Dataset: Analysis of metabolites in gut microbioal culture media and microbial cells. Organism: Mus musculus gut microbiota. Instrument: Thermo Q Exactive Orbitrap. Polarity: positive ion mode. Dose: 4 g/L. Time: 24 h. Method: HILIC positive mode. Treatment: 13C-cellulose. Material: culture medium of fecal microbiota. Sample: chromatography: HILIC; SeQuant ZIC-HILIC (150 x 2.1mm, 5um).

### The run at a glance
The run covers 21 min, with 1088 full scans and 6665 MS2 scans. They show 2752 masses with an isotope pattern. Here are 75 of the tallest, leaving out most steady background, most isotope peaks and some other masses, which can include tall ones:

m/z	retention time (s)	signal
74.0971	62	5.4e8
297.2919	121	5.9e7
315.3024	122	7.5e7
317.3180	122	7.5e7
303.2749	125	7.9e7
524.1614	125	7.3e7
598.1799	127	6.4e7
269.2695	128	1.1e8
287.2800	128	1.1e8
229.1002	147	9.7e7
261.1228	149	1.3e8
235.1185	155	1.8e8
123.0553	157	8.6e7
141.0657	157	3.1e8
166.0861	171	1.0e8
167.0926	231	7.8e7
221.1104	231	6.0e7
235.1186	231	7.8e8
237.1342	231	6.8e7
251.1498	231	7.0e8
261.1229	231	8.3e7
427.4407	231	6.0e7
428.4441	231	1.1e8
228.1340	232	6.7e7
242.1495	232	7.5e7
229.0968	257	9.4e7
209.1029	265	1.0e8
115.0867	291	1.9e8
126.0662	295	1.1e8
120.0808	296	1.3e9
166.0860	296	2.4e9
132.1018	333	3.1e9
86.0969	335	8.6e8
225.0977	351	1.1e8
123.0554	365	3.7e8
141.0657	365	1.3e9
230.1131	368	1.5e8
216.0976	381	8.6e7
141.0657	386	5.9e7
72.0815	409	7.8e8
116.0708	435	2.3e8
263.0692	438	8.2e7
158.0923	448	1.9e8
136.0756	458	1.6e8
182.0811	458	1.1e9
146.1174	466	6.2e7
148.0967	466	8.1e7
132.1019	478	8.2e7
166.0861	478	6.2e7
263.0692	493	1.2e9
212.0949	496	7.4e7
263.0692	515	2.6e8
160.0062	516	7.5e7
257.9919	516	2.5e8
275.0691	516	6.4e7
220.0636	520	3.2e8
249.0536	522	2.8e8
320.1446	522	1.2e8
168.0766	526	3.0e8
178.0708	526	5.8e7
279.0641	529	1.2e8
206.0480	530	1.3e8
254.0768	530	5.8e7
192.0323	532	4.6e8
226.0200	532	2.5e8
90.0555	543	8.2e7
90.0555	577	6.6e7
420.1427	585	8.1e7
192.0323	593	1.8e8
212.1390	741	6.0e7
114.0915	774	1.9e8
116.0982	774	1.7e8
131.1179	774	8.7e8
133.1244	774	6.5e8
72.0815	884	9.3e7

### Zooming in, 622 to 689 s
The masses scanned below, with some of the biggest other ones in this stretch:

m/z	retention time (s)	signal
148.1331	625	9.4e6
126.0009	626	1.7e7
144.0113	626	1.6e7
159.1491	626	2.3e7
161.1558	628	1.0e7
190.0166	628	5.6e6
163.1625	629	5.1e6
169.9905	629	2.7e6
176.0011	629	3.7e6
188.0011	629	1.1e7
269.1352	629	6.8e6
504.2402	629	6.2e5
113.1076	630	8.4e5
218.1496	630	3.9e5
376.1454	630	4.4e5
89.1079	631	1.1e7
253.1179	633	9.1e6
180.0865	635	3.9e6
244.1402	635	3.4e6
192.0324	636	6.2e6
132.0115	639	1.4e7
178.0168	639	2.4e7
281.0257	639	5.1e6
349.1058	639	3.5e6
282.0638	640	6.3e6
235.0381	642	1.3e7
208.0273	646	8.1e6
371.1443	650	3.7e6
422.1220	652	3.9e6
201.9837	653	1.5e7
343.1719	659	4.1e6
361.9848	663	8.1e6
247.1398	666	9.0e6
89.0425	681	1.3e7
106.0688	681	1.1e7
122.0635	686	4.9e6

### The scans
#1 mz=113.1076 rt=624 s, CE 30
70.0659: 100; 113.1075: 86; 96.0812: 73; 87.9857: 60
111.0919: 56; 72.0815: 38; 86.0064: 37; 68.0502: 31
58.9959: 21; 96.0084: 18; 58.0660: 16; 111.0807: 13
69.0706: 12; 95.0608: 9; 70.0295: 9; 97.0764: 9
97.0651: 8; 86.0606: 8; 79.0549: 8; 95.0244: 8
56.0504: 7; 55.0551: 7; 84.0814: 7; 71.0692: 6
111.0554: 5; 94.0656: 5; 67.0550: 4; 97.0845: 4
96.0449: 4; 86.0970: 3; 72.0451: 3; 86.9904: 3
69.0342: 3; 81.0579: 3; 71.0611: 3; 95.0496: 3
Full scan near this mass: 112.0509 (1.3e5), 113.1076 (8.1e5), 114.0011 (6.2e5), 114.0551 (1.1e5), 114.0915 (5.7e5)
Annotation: Composition C6H13N2+; not identified further.
Peak assignments:
  55.0551: C4H7+ (loss of C2H6N2)
  56.0504: C3H6N+ (loss of C3H7N)
  58.0660: C3H8N+ (loss of C3H5N)
  67.0550: C5H7+ (loss of CH6N2)
  68.0502: C4H6N+ (loss of C2H7N)
  69.0706: C5H9+ (loss of CH4N2)
  70.0659: C4H8N+ (loss of C2H5N)
  72.0815: C4H10N+ (loss of C2H3N)
  84.0814: C5H10N+ (loss of CH3N)
  96.0812: C6H10N+ (loss of NH3)
  97.0764: C5H9N2+ (loss of CH4)
  113.1075: C6H13N2+ precursor

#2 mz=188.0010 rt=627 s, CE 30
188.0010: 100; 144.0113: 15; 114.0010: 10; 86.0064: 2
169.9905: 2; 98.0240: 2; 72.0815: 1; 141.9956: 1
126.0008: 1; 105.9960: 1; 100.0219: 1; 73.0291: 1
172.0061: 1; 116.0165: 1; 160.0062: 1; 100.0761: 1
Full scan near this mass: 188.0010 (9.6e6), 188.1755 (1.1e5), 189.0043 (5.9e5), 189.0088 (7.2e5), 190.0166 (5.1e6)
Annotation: Composition C6H6NO4S+; not identified further.
Peak assignments:
  73.0291: C3H5O2+ (loss of C3HNO2S)
  86.0064: C3H4NS+ (loss of C3H2O4)
  98.0240: C4H4NO2+ (loss of C2H2O2S)
  100.0219: C4H6NS+ (loss of C2O4)
  105.9960: C2H4NO2S+ (loss of C4H2O2)
  114.0010: C4H4NOS+ (loss of C2H2O3)
  116.0165: C4H6NOS+ (loss of C2O3)
  126.0008: C5H4NOS+ (loss of CH2O3)
  141.9956: C5H4NO2S+ (loss of CH2O2)
  144.0113: C5H6NO2S+ (loss of CO2)
  169.9905: C6H4NO3S+ (loss of H2O)
  188.0010: C6H6NO4S+ precursor

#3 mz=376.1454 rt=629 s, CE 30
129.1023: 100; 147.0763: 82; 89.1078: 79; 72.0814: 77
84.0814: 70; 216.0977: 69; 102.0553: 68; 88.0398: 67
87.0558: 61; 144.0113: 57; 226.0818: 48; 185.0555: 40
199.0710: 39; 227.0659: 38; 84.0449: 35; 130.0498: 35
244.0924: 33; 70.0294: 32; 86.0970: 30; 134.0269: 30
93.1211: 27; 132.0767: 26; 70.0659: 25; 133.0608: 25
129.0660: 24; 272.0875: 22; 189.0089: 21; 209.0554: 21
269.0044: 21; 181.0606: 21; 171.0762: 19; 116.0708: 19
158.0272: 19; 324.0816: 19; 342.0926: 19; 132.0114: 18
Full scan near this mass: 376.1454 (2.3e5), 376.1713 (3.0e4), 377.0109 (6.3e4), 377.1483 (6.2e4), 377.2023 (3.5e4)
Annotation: [M+H]+ of C13H21N5O8; a weak lead is Asp-Asn-Gln, NC(=O)CCC(NC(=O)C(CC(N)=O)NC(=O)C(N)CC(=O)O)C(=O)O or something close to it. A better scan would help confirm this.
Peak assignments:
  70.0294: C3H4NO+
  70.0659: C4H8N+
  72.0814: C4H10N+
  84.0449: C4H6NO+
  84.0814: C5H10N+
  86.0970: C5H12N+
  87.0558: C3H7N2O+
  88.0398: C3H6NO2+
  89.1078: C4H13N2+
  102.0553: C4H8NO2+
  116.0708: C5H10NO2+
  129.0660: C5H9N2O2+
  129.1023: C6H13N2O+
  130.0498: C5H8NO3+
  132.0767: C4H10N3O2+
  133.0608: C4H9N2O3+
  147.0763: C5H11N2O3+
  171.0762: C7H11N2O3+
  181.0606: C8H9N2O3+ (loss of C5H13N3O5)
  185.0555: C7H9N2O4+ (loss of C6H13N3O4)
  199.0710: C8H11N2O4+ (loss of C5H11N3O4)
  209.0554: C9H9N2O4+ (loss of C4H13N3O4)
  216.0977: C8H14N3O4+ (loss of C5H8N2O4)
  226.0818: C9H12N3O4+ (loss of C4H10N2O4)
  227.0659: C9H11N2O5+ (loss of C4H11N3O3)
  244.0924: C9H14N3O5+ (loss of C4H8N2O3)
  272.0875: C10H14N3O6+ (loss of C3H8N2O2)
Possible structures for C13H21N5O8 [M+H]+ (probability):
  Asp-Asn-Gln, NC(=O)CCC(NC(=O)C(CC(N)=O)NC(=O)C(N)CC(=O)O)C(=O)O (28%)
  something else (72%)

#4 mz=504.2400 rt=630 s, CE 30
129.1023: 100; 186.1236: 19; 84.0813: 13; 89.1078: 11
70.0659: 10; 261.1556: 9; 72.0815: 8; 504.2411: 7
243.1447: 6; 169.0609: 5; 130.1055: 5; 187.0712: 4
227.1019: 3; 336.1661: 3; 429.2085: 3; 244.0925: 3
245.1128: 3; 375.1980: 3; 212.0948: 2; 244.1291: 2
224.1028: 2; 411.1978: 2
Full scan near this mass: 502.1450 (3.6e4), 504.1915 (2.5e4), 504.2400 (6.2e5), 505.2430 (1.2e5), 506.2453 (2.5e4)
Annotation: Fragments with one fitting formula: 169.0609 C7H9N2O3+, 129.1023 C6H13N2O+, 89.1078 C4H13N2+, 84.0813 C5H10N+, 72.0815 C4H10N+, 70.0659 C4H8N+.

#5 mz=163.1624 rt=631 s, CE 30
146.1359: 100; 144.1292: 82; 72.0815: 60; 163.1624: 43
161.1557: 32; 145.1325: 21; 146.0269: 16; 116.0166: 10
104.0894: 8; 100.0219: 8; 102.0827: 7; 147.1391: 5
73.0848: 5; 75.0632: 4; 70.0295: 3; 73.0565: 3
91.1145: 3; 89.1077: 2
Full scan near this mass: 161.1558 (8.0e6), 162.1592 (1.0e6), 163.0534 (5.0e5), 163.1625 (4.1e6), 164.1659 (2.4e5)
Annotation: Precursor loses NH3 to 146.1359.

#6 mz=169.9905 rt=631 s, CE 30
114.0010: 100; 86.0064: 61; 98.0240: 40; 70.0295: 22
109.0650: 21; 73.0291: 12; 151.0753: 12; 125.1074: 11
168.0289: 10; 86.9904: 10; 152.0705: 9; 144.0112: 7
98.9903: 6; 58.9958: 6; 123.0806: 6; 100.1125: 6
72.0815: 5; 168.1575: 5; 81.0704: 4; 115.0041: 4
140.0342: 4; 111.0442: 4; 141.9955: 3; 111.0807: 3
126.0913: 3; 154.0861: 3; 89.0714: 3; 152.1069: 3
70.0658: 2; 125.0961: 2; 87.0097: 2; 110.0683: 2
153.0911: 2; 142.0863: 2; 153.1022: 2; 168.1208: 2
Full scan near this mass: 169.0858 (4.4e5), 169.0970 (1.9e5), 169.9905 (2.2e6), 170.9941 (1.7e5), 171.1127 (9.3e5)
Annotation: Appears at about the same time as scan 2, whose fragments include this mass, so it may be a piece broken off in the ion source. Going by this scan only: Best ion formula, uncertain: C6H4NO3S+.
Peak assignments:
  70.0295: C3H4NO+ (loss of C3O2S)
  86.0064: C3H4NS+ (loss of C3O3)
  86.9904: C3H3OS+ (loss of C3HNO2)
  98.0240: C4H4NO2+ (loss of C2OS)
  98.9903: C4H3OS+ (loss of C2HNO2)
  114.0010: C4H4NOS+ (loss of C2O2)

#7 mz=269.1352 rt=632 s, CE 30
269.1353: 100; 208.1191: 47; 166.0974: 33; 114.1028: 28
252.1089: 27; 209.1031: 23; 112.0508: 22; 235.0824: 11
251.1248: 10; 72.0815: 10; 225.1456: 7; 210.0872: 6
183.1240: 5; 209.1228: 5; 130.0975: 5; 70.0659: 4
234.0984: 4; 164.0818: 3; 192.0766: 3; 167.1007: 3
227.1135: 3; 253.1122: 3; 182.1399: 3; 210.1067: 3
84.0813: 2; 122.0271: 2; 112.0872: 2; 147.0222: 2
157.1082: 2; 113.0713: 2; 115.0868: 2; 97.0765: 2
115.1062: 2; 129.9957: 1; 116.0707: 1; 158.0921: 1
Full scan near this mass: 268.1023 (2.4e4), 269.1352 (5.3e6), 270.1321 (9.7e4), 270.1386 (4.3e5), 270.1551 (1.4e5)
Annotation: Ion C10H17N6O3+, likely [M+H]+ of C10H16N6O3; structure open.
Peak assignments:
  70.0659: C4H8N+ (loss of C6H9N5O3)
  72.0815: C4H10N+ (loss of C6H7N5O3)
  84.0813: C5H10N+ (loss of C5H7N5O3)
  112.0508: C4H6N3O+ (loss of C6H11N3O2)
  112.0872: C5H10N3+ (loss of C5H7N3O3)
  114.1028: C5H12N3+ (loss of C5H5N3O3)
  130.0975: C5H12N3O+ (loss of C5H5N3O2)
  157.1082: C6H13N4O+ (loss of C4H4N2O2)
  164.0818: C8H10N3O+ (loss of C2H7N3O2)
  166.0974: C8H12N3O+ (loss of C2H5N3O2)
  182.1399: C8H16N5+ (loss of C2HNO3)
  183.1240: C8H15N4O+ (loss of C2H2N2O2)
  192.0766: C9H10N3O2+ (loss of CH7N3O)
  208.1191: C9H14N5O+ (loss of CH3NO2)
  209.1031: C9H13N4O2+ (loss of CH4N2O)
  210.0872: C9H12N3O3+ (loss of CH5N3)
  225.1456: C9H17N6O+ (loss of CO2)
  227.1135: C9H15N4O3+ (loss of CH2N2)
  234.0984: C10H12N5O2+ (loss of H2O + NH3)
  251.1248: C10H15N6O2+ (loss of H2O)
  252.1089: C10H14N5O3+ (loss of NH3)
  269.1353: C10H17N6O3+ precursor

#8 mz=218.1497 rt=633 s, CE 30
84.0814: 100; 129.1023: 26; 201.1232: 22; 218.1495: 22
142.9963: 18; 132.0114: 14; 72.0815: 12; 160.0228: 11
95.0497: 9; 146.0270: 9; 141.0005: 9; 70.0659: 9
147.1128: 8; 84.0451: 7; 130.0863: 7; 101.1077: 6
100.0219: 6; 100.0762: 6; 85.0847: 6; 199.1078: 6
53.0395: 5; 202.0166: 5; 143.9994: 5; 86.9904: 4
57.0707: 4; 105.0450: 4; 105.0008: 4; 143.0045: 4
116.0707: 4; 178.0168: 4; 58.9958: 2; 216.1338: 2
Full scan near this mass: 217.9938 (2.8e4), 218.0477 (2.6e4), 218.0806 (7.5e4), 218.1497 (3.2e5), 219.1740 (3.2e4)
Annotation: Composition C9H20N3O3+; not identified further. Class: Carboxylic acids and derivatives.
Peak assignments:
  53.0395: C4H5+ (loss of C5H15N3O3)
  57.0707: C4H9+ (loss of C5H11N3O3)
  70.0659: C4H8N+ (loss of C5H12N2O3)
  72.0815: C4H10N+ (loss of C5H10N2O3)
  84.0451: C4H6NO+ (loss of C5H14N2O2)
  84.0814: C5H10N+ (loss of C4H10N2O3)
  95.0497: C6H7O+
  100.0762: C5H10NO+ (loss of C4H10N2O2)
  101.1077: C5H13N2+ (loss of C4H7NO3)
  129.1023: C6H13N2O+ (loss of C3H7NO2)
  130.0863: C6H12NO2+ (loss of C3H8N2O)
  147.1128: C6H15N2O2+ (loss of C3H5NO)
  201.1232: C9H17N2O3+ (loss of NH3)
  218.1495: C9H20N3O3+ precursor

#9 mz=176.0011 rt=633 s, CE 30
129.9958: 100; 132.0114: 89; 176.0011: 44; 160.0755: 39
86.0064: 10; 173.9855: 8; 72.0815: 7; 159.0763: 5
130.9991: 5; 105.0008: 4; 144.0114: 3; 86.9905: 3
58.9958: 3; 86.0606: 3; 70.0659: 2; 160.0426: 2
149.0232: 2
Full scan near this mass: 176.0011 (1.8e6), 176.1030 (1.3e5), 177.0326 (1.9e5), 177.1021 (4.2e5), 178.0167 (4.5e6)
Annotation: Ion C5H6NO4S+, likely [M+H]+ of C5H5NO4S; structure open.
Peak assignments:
  86.0064: C3H4NS+ (loss of C2H2O4)
  105.0008: C3H5O2S+ (loss of C2HNO2)
  129.9958: C4H4NO2S+ (loss of CH2O2)
  132.0114: C4H6NO2S+ (loss of CO2)
  176.0011: C5H6NO4S+ precursor
Possible structures for C5H5NO4S [M+H]+ (probability):
  4,5-dihydro-1,3-thiazole-2,4-dicarboxylic acid, O=C(O)C1=NC(C(=O)O)CS1 (30%)
  something else (70%)

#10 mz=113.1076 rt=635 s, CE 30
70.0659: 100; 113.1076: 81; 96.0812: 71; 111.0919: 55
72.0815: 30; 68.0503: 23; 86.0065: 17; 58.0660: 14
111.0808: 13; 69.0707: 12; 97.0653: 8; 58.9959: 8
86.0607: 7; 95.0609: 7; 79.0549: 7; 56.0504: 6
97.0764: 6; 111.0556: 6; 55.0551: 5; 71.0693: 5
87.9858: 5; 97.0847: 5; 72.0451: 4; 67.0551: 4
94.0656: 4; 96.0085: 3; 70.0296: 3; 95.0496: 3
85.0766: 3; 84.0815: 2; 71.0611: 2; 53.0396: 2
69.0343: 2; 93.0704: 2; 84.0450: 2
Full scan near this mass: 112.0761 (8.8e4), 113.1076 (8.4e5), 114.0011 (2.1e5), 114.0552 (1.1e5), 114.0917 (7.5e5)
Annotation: Composition C6H13N2+; not identified further.
Peak assignments:
  55.0551: C4H7+ (loss of C2H6N2)
  56.0504: C3H6N+ (loss of C3H7N)
  58.0660: C3H8N+ (loss of C3H5N)
  68.0503: C4H6N+ (loss of C2H7N)
  69.0707: C5H9+ (loss of CH4N2)
  70.0659: C4H8N+ (loss of C2H5N)
  72.0815: C4H10N+ (loss of C2H3N)
  96.0812: C6H10N+ (loss of NH3)
  97.0764: C5H9N2+ (loss of CH4)
  113.1076: C6H13N2+ precursor

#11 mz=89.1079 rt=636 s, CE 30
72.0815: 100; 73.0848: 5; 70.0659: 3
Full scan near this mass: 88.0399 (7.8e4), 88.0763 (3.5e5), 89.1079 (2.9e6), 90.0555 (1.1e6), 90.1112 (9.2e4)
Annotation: Ion C4H13N2+, likely [M+H]+ of C4H12N2; structure open. Class: Organonitrogen compounds.
Peak assignments:
  72.0815: C4H10N+ (loss of NH3)
Possible structures for C4H12N2 [M+H]+ (probability):
  Putrescine, NCCCCN (16%)
  1,1-Dimethylethylenediamine, CN(C)CCN (5%)
  N-Ethylethylenediamine, CCNCCN (3%)
  something else (76%)

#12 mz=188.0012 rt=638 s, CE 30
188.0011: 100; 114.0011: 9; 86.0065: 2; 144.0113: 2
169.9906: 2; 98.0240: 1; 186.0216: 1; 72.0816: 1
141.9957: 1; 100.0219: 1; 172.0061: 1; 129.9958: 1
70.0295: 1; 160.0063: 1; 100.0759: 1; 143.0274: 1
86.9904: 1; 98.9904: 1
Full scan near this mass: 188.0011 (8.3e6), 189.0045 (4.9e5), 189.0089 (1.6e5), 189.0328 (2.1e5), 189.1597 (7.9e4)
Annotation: Best ion formula, uncertain: C6H6NO4S+.
Peak assignments:
  70.0295: C3H4NO+ (loss of C3H2O3S)
  86.0065: C3H4NS+ (loss of C3H2O4)
  86.9904: C3H3OS+ (loss of C3H3NO3)
  98.0240: C4H4NO2+ (loss of C2H2O2S)
  98.9904: C4H3OS+ (loss of C2H3NO3)
  100.0219: C4H6NS+ (loss of C2O4)
  114.0011: C4H4NOS+ (loss of C2H2O3)
  129.9958: C4H4NO2S+ (loss of C2H2O2)
  141.9957: C5H4NO2S+ (loss of CH2O2)
  144.0113: C5H6NO2S+ (loss of CO2)
  160.0063: C5H6NO3S+ (loss of CO)
  169.9906: C6H4NO3S+ (loss of H2O)
  188.0011: C6H6NO4S+ precursor

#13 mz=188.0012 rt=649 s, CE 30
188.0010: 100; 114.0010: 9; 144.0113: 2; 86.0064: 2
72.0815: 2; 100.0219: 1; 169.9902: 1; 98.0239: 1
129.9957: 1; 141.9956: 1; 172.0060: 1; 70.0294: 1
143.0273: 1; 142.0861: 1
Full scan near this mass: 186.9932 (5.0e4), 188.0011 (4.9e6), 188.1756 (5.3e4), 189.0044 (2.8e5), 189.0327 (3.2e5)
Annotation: Composition C6H6NO4S+; not identified further.
Peak assignments:
  70.0294: C3H4NO+ (loss of C3H2O3S)
  86.0064: C3H4NS+ (loss of C3H2O4)
  98.0239: C4H4NO2+ (loss of C2H2O2S)
  100.0219: C4H6NS+ (loss of C2O4)
  114.0010: C4H4NOS+ (loss of C2H2O3)
  129.9957: C4H4NO2S+ (loss of C2H2O2)
  141.9956: C5H4NO2S+ (loss of CH2O2)
  144.0113: C5H6NO2S+ (loss of CO2)
  169.9902: C6H4NO3S+ (loss of H2O)
  188.0010: C6H6NO4S+ precursor

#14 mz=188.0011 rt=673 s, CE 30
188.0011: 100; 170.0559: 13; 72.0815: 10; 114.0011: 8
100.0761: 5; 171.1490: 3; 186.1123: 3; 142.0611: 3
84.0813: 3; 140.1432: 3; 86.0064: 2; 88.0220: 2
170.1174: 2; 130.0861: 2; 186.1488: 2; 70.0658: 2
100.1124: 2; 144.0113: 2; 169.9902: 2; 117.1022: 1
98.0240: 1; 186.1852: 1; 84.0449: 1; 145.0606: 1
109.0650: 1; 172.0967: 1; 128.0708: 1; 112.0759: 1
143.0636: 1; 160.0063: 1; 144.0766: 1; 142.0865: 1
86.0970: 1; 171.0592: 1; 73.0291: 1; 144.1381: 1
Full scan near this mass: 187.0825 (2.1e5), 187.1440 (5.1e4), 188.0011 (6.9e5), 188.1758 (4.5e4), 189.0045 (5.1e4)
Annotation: Precursor loses H2O to 169.9902, CO2 to 144.0113, C2H2O3 to 114.0011. Fragments with one fitting formula: 98.0240 C4H4NO2+, 84.0449 C4H6NO+, 73.0291 C3H5O2+.

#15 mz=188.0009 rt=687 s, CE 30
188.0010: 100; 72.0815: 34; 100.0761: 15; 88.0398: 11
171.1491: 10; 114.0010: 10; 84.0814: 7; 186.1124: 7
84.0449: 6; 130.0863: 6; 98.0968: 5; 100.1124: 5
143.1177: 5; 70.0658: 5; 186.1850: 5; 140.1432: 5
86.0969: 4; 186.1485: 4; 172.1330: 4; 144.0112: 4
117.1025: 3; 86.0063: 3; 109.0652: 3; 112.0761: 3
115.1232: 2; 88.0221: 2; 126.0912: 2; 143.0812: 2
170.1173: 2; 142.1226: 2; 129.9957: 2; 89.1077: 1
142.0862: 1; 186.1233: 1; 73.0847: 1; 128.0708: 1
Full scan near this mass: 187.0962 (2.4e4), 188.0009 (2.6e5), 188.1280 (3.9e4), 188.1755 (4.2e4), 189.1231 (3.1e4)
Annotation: Precursor loses CO2 to 144.0112, C2H2O3 to 114.0010. Fragments with one fitting formula: 84.0449 C4H6NO+. Possible markers: 84.0449 (glutamate or glutamine fragment).

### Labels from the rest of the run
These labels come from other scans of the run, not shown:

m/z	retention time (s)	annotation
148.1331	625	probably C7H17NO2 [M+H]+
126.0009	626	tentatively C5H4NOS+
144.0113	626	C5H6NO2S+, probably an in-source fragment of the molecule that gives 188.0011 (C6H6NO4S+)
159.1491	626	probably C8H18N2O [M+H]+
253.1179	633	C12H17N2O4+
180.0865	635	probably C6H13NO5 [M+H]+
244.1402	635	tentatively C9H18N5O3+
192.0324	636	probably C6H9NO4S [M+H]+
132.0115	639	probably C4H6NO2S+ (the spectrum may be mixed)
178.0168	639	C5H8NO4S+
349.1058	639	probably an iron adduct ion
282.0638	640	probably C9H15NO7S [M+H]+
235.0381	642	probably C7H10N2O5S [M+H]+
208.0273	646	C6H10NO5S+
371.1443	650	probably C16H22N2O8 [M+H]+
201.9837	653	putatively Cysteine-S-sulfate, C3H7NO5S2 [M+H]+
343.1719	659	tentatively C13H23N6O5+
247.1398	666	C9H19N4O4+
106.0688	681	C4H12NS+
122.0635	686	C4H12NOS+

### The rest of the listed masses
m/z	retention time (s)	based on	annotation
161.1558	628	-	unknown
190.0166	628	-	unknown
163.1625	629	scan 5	unknown
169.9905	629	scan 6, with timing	C6H4NO3S+, probably an in-source fragment of the molecule that gives 188.0011 (C6H6NO4S+)
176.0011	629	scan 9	probably C5H5NO4S [M+H]+
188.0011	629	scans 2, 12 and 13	C6H6NO4S+
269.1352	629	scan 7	probably C10H16N6O3 [M+H]+
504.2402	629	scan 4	unknown
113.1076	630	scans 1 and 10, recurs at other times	C6H13N2+ (perhaps background, or a peak's tail)
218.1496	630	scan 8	C9H20N3O3+
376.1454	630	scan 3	tentatively Asp-Asn-Gln or an isomer, C13H21N5O8 [M+H]+
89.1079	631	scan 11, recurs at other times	probably C4H12N2 [M+H]+ (perhaps background, or a peak's tail)
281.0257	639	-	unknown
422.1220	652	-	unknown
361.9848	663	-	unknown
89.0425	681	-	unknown